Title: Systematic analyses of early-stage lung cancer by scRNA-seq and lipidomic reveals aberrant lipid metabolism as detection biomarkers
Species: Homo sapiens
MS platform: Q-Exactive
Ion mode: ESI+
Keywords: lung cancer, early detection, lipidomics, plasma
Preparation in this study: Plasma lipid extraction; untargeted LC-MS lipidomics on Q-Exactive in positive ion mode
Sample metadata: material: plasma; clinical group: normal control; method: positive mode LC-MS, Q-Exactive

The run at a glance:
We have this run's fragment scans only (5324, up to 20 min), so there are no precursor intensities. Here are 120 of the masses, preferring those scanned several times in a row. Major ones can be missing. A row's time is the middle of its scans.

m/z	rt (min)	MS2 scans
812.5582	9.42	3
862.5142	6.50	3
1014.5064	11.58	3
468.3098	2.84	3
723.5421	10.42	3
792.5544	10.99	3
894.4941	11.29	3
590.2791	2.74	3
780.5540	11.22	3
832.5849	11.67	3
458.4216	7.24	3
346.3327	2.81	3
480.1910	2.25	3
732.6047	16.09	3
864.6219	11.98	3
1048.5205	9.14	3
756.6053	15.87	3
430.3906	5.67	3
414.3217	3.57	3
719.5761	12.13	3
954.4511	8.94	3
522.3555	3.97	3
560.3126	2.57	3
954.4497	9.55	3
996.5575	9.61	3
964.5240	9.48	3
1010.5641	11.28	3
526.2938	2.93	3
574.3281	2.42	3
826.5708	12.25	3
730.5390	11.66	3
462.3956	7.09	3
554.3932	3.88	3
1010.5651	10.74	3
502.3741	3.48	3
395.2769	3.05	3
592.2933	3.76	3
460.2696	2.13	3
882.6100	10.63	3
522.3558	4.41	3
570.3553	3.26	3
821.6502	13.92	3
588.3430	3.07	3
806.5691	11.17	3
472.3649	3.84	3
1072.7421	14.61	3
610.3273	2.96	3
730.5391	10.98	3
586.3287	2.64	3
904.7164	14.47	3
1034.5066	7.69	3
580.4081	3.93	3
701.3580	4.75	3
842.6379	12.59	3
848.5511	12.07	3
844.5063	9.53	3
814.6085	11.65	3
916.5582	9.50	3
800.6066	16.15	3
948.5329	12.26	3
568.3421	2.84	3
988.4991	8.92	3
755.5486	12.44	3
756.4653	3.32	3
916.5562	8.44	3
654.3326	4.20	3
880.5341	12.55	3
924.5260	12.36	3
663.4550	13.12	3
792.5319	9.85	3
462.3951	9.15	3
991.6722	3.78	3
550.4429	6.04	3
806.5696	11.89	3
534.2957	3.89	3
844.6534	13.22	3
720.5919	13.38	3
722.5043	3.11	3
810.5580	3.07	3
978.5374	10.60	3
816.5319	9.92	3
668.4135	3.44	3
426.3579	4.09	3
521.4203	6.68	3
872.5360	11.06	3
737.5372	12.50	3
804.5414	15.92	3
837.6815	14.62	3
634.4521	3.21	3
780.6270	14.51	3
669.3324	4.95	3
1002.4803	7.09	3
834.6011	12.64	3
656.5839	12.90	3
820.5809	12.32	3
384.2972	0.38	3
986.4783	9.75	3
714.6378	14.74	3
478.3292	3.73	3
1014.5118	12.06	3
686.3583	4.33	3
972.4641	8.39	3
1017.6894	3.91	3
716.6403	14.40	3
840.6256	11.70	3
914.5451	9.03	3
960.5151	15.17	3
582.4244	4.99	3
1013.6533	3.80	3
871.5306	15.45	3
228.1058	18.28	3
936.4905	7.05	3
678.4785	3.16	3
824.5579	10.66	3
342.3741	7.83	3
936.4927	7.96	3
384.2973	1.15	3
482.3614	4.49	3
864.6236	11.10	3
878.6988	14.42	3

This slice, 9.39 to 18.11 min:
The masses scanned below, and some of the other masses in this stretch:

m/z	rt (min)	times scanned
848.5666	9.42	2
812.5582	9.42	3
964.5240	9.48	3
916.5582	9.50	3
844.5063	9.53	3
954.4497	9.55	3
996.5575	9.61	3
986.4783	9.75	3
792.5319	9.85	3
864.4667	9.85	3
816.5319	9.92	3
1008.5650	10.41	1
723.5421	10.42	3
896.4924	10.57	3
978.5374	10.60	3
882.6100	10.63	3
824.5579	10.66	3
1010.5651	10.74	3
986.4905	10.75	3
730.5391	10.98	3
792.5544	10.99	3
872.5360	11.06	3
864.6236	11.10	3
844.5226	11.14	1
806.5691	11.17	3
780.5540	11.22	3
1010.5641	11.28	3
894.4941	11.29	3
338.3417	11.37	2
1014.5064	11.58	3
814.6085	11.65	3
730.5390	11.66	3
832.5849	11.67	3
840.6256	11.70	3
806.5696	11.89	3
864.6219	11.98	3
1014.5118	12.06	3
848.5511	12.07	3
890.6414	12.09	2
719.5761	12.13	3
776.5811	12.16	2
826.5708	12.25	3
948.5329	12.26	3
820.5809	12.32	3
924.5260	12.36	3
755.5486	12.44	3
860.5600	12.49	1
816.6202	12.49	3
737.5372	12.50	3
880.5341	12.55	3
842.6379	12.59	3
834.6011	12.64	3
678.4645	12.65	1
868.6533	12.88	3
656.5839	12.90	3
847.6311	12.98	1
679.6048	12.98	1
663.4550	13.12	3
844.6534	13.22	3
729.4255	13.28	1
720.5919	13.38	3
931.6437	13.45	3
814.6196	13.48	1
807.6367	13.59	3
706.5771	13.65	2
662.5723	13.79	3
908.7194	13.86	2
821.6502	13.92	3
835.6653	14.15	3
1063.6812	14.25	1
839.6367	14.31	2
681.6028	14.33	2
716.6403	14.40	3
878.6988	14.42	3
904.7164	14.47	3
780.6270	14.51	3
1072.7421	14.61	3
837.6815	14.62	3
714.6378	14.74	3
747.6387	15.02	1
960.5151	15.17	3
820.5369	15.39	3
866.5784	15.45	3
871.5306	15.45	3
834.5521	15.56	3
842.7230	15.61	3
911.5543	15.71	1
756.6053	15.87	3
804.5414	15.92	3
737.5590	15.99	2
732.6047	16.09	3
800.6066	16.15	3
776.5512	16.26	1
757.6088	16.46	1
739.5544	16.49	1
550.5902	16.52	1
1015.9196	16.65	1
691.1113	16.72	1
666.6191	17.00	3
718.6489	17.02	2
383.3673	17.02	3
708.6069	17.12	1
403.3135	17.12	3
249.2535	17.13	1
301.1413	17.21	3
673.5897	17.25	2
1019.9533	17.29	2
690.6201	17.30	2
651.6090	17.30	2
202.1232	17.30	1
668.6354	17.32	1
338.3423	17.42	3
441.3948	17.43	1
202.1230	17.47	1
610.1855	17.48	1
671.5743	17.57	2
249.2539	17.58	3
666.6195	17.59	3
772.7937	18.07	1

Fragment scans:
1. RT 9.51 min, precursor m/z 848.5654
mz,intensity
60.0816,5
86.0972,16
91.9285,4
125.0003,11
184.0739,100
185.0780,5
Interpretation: Fragments with one fitting formula: 86.0972 C5H12N+, 60.0816 C3H10N+.

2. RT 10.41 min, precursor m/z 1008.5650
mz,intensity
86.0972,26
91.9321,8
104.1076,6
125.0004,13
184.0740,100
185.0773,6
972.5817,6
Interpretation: Fragments with one fitting formula: 104.1076 C5H14NO+, 86.0972 C5H12N+.

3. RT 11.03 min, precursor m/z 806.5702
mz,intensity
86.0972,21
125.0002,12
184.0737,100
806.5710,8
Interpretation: phosphatidylcholine; PC 38:6; C46H80NO8P; [M+H]+.

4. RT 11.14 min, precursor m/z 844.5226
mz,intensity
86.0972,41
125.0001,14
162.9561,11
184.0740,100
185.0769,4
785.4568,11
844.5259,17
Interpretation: Comes out with scan 3, and the two masses fit one molecule, C46H80NO8P, as [M+H]+ there and [M+K]+ here. From this scan alone: Losses from the precursor: C3H9N to 785.4568. Fragments with one fitting formula: 86.0972 C5H12N+.

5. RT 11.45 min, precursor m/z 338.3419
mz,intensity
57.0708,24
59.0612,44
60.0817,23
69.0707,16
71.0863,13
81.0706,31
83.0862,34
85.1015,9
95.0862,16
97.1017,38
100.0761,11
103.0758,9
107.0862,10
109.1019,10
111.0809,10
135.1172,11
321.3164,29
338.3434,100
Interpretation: Losses from the precursor: NH3 to 321.3164. Assigned ions: 321.3164 C22H41O+, 97.1017 C7H13+, 83.0862 C6H11+, 81.0706 C6H9+, 60.0817 C3H10N+, 57.0708 C4H9+. Likely formula C22H43NO ([M+H]+, ion C22H44NO+).

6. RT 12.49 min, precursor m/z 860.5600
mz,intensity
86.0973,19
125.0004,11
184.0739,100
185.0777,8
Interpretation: Best ion formula, uncertain: C43H84NNaO12P+. Another ion of the same compound would help confirm this.

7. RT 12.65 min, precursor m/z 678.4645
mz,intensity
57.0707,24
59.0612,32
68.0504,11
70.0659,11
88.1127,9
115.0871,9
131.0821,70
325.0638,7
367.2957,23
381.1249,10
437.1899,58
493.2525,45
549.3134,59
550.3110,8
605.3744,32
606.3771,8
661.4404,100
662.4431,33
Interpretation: Losses from the precursor: NH3 to 661.4404. Fragments with one fitting formula: 115.0871 C5H11N2O+, 70.0659 C4H8N+, 68.0504 C4H6N+, 59.0612 C2H7N2+, 57.0707 C4H9+. Tentative formulas, best first: C44H60N3O3+ 0.19.

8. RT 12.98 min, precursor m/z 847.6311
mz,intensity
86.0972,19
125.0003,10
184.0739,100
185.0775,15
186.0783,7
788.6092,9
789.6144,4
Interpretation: A weak lead: PS 40:1, C46H88NO10P, [M+H]+. What was isolated is the M+1 isotope of that ion.

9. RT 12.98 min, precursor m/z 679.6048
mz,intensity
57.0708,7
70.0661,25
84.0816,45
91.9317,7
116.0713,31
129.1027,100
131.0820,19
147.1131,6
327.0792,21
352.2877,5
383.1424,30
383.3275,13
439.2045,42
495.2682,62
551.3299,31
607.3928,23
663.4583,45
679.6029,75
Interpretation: Best ion formula, uncertain: C41H79N2O5+. This scan alone may not settle the call.

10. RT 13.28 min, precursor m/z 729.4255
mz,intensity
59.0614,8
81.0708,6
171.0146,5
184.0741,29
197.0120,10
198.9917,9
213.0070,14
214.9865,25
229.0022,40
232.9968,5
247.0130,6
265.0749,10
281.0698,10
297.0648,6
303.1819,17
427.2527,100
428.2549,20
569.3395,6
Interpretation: Fragments with one fitting formula: 81.0708 C6H9+, 59.0614 C2H7N2+.

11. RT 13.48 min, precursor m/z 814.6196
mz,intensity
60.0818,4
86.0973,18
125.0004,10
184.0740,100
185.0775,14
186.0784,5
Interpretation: A weak lead: PC 38:3, C46H86NO8P, [M+H]+. What was isolated is the M+2 isotope of that ion.

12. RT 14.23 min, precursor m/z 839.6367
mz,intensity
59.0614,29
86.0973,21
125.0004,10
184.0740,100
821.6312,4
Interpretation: Fragments with one fitting formula: 86.0973 C5H12N+, 59.0614 C2H7N2+.

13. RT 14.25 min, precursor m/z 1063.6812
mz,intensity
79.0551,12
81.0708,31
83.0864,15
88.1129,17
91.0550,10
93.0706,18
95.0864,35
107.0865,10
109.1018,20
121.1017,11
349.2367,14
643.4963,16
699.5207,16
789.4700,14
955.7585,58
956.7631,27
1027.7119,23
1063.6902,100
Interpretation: Losses from the precursor: HCl to 1027.7119. Fragments with one fitting formula: 109.1018 C8H13+, 95.0864 C7H11+, 93.0706 C7H9+, 88.1129 C5H14N+, 81.0708 C6H9+.

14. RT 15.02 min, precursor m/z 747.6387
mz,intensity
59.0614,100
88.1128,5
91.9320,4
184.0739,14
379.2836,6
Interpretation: Fragments with one fitting formula: 59.0614 C2H7N2+. Tentative formulas, best first: C42H88N2O6P+ 0.19.

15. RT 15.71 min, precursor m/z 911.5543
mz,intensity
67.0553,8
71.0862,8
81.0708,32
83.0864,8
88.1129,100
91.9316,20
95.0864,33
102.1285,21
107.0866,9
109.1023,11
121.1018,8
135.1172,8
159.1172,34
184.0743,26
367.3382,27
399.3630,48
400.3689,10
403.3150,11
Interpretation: Fragments with one fitting formula: 109.1023 C8H13+, 102.1285 C6H16N+, 95.0864 C7H11+, 88.1129 C5H14N+, 81.0708 C6H9+.

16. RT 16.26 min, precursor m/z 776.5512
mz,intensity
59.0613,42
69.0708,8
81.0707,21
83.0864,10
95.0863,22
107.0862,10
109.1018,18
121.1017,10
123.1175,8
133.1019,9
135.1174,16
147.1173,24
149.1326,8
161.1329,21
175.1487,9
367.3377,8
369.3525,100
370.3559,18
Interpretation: Fragments with one fitting formula: 147.1173 C11H15+, 109.1018 C8H13+, 95.0863 C7H11+, 81.0707 C6H9+, 59.0613 C2H7N2+.

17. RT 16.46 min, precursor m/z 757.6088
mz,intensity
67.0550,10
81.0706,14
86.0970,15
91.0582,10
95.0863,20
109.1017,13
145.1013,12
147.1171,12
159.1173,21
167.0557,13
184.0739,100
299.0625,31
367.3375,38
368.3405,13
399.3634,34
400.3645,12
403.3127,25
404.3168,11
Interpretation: Fragments with one fitting formula: 159.1173 C12H15+, 109.1017 C8H13+, 95.0863 C7H11+, 86.0970 C5H12N+, 81.0706 C6H9+.

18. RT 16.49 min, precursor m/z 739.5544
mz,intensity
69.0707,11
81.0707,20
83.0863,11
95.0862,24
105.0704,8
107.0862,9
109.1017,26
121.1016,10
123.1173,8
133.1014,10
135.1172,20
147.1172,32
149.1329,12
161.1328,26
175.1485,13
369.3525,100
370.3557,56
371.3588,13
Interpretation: Fragments with one fitting formula: 149.1329 C11H17+, 135.1172 C10H15+, 109.1017 C8H13+, 95.0862 C7H11+, 81.0707 C6H9+.

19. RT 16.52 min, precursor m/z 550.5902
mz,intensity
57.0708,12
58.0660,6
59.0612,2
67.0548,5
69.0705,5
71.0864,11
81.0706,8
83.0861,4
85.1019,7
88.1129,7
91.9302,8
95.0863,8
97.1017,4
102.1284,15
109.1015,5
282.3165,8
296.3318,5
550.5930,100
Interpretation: Best ion formula, uncertain: C37H76NO+.
Candidates for C37H75NO [M+H]+, with the chance of each:
heptatriacontanamide, CCCCCCCCCCCCCCCCCCCCCCCCCCCCCCCCCCCCC(N)=O 0.15
not listed 0.85

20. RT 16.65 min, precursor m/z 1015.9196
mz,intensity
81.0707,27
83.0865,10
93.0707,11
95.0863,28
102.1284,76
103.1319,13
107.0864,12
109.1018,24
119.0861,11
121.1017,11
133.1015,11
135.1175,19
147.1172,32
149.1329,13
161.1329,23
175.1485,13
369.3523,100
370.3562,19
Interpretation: Fragments with one fitting formula: 135.1175 C10H15+, 109.1018 C8H13+, 102.1284 C6H16N+, 95.0863 C7H11+, 81.0707 C6H9+.

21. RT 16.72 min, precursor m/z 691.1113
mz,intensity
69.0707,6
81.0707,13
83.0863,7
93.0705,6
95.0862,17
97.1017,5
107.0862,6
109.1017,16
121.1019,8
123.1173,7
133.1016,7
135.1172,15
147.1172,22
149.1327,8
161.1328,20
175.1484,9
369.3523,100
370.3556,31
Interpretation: Fragments with one fitting formula: 135.1172 C10H15+, 121.1019 C9H13+, 109.1017 C8H13+, 95.0862 C7H11+, 81.0707 C6H9+.

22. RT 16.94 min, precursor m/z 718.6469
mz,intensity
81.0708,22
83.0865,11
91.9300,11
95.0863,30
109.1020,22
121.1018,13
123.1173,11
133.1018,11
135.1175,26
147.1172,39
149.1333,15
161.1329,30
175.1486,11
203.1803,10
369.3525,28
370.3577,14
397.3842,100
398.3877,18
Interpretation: [M+NH4]+ of C49H80O2; probably SE 29:1/20:4, CCC=CCC=CCC=CCC=CCCCCCCC(=O)OC1CCC2(C)C(=CCC3C2CCC2(C)C(C(C)CCC(CC)C(C)C)CCC32)C1 or a near isomer.
Candidates for C49H80O2 [M+NH4]+, with the chance of each:
SE 29:1/20:4, CCC=CCC=CCC=CCC=CCCCCCCC(=O)OC1CCC2(C)C(=CCC3C2CCC2(C)C(C(C)CCC(CC)C(C)C)CCC32)C1 0.44
CCCCCC=CC=CC=CC=CCCCCCCCC(=O)OC1CCC2(C)C(=CCC3C2CCC2(C)C(C(C)CCC(C)C(C)C)CCC32)C1 0.06
CCCCCCCCCC=CC=CC=CC=CC=CC(=O)OCCC(CCC(C)C1CCC2C3CCC4CCCCC4(C)C3CCC12C)C(C)C 0.03
not listed 0.47

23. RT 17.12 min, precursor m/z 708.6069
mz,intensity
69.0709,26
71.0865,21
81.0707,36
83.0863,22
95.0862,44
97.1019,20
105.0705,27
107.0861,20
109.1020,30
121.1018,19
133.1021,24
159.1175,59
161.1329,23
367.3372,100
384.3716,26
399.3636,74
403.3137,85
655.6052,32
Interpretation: Best ion formula, uncertain: C44H83ClNO3+.

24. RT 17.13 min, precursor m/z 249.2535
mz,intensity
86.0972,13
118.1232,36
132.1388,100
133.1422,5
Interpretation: Fragments with one fitting formula: 132.1388 C7H18NO+, 118.1232 C6H16NO+.

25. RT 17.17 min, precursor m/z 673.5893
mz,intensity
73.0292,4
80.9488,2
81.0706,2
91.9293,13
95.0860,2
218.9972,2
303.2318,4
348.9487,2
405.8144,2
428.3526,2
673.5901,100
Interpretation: The ion is C45H78NaO2+. Another ion of the same compound would help confirm this.

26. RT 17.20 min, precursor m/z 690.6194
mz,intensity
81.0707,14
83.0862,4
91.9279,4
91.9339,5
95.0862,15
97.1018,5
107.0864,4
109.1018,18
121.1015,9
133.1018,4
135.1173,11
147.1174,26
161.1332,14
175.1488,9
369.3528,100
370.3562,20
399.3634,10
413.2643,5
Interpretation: cholesteryl ester; CE 20:4; C47H76O2; [M+NH4]+.

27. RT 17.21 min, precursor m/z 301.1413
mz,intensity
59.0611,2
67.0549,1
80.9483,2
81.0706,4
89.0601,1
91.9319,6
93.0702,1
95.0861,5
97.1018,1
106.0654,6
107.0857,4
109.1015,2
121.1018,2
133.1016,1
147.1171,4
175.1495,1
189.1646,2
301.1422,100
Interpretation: Best ion formula, uncertain: C16H22NaO4+.

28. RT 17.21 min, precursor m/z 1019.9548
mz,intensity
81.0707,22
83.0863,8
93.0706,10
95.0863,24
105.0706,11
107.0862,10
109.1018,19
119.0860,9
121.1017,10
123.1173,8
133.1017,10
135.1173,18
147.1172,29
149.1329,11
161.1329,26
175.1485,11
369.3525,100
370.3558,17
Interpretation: Fragments with one fitting formula: 135.1173 C10H15+, 109.1018 C8H13+, 105.0706 C8H9+, 95.0863 C7H11+, 81.0707 C6H9+.

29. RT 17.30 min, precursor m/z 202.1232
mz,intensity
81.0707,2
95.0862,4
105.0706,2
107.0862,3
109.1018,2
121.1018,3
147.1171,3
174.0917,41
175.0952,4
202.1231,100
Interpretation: Losses from the precursor: C2H4 to 174.0917. Fragment formulas: 174.0917 C11H12NO+, 147.1171 C11H15+, 121.1018 C9H13+, 109.1018 C8H13+, 107.0862 C8H11+, 95.0862 C7H11+. Likely formula C13H15NO ([M+H]+, ion C13H16NO+). Class: Quinolines and derivatives.
Candidates for C13H15NO [M+H]+, with the chance of each:
6-ethoxy-2,4-dimethylquinoline, CCOc1ccc2nc(C)cc(C)c2c1 0.45
not listed 0.55

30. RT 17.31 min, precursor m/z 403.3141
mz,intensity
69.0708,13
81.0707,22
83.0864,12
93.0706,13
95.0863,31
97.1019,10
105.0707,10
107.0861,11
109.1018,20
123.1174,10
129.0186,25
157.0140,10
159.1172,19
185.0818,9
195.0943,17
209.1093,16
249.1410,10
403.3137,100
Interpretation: Fragments with one fitting formula: 109.1018 C8H13+, 95.0863 C7H11+, 93.0706 C7H9+, 81.0707 C6H9+, 69.0708 C5H9+.

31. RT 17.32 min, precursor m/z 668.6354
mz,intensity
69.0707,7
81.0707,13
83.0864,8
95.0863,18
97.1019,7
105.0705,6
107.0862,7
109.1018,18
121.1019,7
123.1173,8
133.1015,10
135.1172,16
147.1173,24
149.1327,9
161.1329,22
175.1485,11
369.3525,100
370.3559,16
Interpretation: CE 18:1, C45H78O2, [M+NH4]+; cholesteryl ester by its class-specific fragments.

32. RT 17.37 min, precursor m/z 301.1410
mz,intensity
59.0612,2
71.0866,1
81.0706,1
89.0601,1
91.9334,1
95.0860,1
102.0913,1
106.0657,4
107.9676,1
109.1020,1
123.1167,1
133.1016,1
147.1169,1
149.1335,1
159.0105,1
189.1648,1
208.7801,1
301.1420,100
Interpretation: Fragment formulas: 189.1648 C14H21+, 149.1335 C11H17+, 147.1169 C11H15+, 133.1016 C10H13+, 95.0860 C7H11+, 81.0706 C6H9+. Best ion formula, uncertain: C16H22NaO4+.

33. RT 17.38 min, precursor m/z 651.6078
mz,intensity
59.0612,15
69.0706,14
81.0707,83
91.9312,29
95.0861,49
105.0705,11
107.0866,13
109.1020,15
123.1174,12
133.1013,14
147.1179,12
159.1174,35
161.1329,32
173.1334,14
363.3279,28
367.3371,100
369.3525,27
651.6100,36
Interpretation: Comes out with scan 31, and the two masses fit one molecule, C45H78O2, as [M+NH4]+ there and [M+H]+ here. That would make the ion C45H79O2+.

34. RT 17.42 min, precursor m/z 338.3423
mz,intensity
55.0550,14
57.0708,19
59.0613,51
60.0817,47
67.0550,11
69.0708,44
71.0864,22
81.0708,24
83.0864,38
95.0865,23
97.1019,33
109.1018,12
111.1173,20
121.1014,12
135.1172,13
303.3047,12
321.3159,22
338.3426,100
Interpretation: Losses from the precursor: NH3 to 321.3159. Likely formula C22H43NO ([M+H]+, ion C22H44NO+).

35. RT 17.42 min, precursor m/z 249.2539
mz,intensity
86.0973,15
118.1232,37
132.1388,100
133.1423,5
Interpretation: Fragments with one fitting formula: 132.1388 C7H18NO+, 118.1232 C6H16NO+.

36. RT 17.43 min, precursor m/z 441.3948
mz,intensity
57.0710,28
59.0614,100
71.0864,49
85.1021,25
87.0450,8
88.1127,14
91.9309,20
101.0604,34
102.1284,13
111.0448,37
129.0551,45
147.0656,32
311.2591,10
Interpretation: Fragments: 129.0551 C6H9O3+, 71.0864 C5H11+. Likely formula C27H52O4 ([M+H]+, ion C27H53O4+).
Candidates for C27H52O4 [M+H]+, with the chance of each:
CCCCCCCCCCCCCOC(=O)CCCCC(=O)OCCCCCCCC (in silico) 0.14
not listed 0.86

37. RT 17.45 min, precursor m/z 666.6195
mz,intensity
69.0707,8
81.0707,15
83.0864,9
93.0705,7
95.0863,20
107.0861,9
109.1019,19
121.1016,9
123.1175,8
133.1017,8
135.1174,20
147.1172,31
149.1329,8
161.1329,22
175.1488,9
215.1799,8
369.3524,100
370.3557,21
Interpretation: Assigned product ions: 369.3524 C27H45+, 161.1329 C12H17+, 147.1172 C11H15+, 135.1174 C10H15+, 109.1019 C8H13+, 95.0863 C7H11+. Lipid: CE 18:2 (C45H76O2, [M+NH4]+).

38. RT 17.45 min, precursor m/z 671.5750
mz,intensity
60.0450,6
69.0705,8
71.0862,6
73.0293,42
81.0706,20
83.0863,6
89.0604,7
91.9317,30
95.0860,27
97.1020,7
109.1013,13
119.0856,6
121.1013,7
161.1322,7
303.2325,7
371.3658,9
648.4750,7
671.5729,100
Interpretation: Comes out with scan 37, and the two masses fit one molecule, C45H76O2, as [M+NH4]+ there and [M+Na]+ here. A weak lead: CE 18:2, C45H76O2, [M+Na]+. This scan alone may not settle the call.

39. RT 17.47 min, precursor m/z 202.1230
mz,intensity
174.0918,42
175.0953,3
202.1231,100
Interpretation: Losses from the precursor: C2H4 to 174.0918. Tentatively 6-ethoxy-2,4-dimethylquinoline, CCOc1ccc2nc(C)cc(C)c2c1 (C13H15NO, [M+H]+).
Candidates for C13H15NO [M+H]+, with the chance of each:
6-ethoxy-2,4-dimethylquinoline, CCOc1ccc2nc(C)cc(C)c2c1 0.66
not listed 0.34

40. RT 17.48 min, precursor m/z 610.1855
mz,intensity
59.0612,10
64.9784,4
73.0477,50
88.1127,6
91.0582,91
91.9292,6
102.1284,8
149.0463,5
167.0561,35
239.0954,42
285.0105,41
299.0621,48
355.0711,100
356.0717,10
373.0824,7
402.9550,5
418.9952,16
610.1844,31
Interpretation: Reads as siloxane background ion.

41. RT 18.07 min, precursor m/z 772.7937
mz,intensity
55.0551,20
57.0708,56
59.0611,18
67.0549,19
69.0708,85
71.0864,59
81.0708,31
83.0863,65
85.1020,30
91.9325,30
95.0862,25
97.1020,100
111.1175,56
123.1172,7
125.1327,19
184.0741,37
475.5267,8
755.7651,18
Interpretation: Fragments with one fitting formula: 111.1175 C8H15+, 97.1020 C7H13+, 83.0863 C6H11+, 71.0864 C5H11+, 69.0708 C5H9+.

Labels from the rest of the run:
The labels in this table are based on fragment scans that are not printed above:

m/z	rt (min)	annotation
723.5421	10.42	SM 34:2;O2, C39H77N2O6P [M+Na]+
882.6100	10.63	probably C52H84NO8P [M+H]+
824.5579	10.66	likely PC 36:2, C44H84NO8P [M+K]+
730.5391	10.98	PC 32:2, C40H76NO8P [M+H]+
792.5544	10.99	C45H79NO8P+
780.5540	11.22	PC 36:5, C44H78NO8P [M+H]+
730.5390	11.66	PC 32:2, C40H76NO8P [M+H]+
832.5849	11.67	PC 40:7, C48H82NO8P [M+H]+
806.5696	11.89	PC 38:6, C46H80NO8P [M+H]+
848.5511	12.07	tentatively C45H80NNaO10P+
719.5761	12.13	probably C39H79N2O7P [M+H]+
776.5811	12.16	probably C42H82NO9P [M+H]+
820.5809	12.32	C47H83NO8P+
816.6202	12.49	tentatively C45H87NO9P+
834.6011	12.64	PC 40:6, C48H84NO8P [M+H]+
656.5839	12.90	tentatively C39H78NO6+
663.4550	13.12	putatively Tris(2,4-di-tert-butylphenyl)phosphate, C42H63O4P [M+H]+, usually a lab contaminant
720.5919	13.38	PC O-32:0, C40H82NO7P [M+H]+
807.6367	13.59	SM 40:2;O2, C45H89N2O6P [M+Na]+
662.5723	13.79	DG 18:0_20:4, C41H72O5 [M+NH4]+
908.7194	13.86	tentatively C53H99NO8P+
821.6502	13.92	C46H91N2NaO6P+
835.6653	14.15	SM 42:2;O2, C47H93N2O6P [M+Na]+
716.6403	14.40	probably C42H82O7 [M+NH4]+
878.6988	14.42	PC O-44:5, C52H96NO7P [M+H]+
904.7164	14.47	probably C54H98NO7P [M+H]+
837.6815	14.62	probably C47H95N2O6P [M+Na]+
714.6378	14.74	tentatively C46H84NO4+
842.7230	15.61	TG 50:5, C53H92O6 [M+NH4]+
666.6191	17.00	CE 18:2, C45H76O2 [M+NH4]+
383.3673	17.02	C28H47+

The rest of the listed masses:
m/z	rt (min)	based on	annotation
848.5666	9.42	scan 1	unassigned
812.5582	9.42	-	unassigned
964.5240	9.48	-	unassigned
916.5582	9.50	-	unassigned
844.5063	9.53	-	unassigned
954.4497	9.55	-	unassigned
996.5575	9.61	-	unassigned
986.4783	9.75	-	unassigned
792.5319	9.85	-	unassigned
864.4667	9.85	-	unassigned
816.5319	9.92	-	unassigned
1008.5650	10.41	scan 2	unassigned
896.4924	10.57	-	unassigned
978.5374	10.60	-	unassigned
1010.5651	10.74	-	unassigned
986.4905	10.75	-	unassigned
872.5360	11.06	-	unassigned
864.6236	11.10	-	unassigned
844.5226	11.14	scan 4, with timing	probably [M+K]+ of the molecule that gives 806.5691 (PC 38:6)
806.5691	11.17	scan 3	PC 38:6, C46H80NO8P [M+H]+
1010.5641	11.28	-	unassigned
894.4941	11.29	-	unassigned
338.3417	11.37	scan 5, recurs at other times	probably C22H43NO [M+H]+ (perhaps background, or a peak's tail)
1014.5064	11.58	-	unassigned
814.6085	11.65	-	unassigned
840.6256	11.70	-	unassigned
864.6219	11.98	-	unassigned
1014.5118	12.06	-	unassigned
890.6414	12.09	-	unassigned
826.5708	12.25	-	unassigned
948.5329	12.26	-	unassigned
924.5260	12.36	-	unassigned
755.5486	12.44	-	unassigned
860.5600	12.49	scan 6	tentatively C43H84NNaO12P+
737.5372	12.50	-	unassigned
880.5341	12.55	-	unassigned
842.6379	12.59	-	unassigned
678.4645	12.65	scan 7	unassigned
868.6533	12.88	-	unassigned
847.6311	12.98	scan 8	perhaps an isotope peak of C46H89NO10P+
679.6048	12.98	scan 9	tentatively C41H79N2O5+
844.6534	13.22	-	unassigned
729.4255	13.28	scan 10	unassigned
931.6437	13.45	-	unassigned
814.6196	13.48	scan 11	perhaps an isotope peak of C46H87NO8P+
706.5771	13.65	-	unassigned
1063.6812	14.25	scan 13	unassigned
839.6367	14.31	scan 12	unassigned
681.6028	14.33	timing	probably [M+H-H2O]+ of the molecule that gives 716.6403 (C42H82O7)
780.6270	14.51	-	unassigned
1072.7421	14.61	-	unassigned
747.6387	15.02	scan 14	unassigned
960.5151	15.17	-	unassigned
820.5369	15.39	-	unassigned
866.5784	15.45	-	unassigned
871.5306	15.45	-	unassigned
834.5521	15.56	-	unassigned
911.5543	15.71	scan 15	unassigned
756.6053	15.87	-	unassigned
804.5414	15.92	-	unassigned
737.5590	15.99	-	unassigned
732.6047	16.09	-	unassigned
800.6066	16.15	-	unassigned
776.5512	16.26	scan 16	unassigned
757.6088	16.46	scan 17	unassigned
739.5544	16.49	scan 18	unassigned
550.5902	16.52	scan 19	tentatively C37H76NO+
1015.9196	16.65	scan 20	unassigned
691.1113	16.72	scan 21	unassigned
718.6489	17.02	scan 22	likely SE 29:1/20:4 or an isomer, C49H80O2 [M+NH4]+
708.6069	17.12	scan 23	tentatively C44H83ClNO3+
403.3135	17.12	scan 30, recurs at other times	unassigned (perhaps background, or a peak's tail)
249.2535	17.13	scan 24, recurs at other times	unassigned (perhaps background, or a peak's tail)
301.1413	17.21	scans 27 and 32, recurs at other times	tentatively C16H22NaO4+ (perhaps background, or a peak's tail)
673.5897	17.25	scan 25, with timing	probably [M+Na]+ of the molecule that gives 668.6354 (CE 18:1)
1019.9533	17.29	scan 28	unassigned
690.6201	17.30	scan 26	CE 20:4, C47H76O2 [M+NH4]+
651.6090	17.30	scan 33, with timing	probably [M+H]+ of the molecule that gives 668.6354 (CE 18:1)
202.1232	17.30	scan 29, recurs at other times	probably C13H15NO [M+H]+ (perhaps background, or a peak's tail)
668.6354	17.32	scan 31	CE 18:1, C45H78O2 [M+NH4]+
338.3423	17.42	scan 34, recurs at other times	probably C22H43NO [M+H]+ (perhaps background, or a peak's tail)
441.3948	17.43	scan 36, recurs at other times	probably C27H52O4 [M+H]+ (perhaps background, or a peak's tail)
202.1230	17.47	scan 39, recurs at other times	tentatively 6-ethoxy-2,4-dimethylquinoline, C13H15NO [M+H]+ (perhaps background, or a peak's tail)
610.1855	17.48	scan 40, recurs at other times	probably a siloxane background ion (perhaps background, or a peak's tail)
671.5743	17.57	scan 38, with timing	probably [M+Na]+ of the molecule that gives 666.6195 (CE 18:2)
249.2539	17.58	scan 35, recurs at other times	unassigned (perhaps background, or a peak's tail)
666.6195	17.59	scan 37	CE 18:2, C45H76O2 [M+NH4]+
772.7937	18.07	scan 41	unassigned

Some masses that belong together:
- At 11.17 min, 2 masses probably come from one molecule, PC 38:6 (C46H80NO8P): 806.5691 [M+H]+ and 844.5226 [M+K]+.
- At 14.40 min, 2 masses probably come from one molecule, C42H82O7: 716.6403 [M+NH4]+ and 681.6028 [M+H-H2O]+.
- At 17.32 min, 3 masses probably come from one molecule, CE 18:1 (C45H78O2): 668.6354 [M+NH4]+, 651.6090 [M+H]+ and 673.5897 [M+Na]+.
- At 17.59 min, 2 masses probably come from one molecule, CE 18:2 (C45H76O2): 666.6195 [M+NH4]+ and 671.5743 [M+Na]+.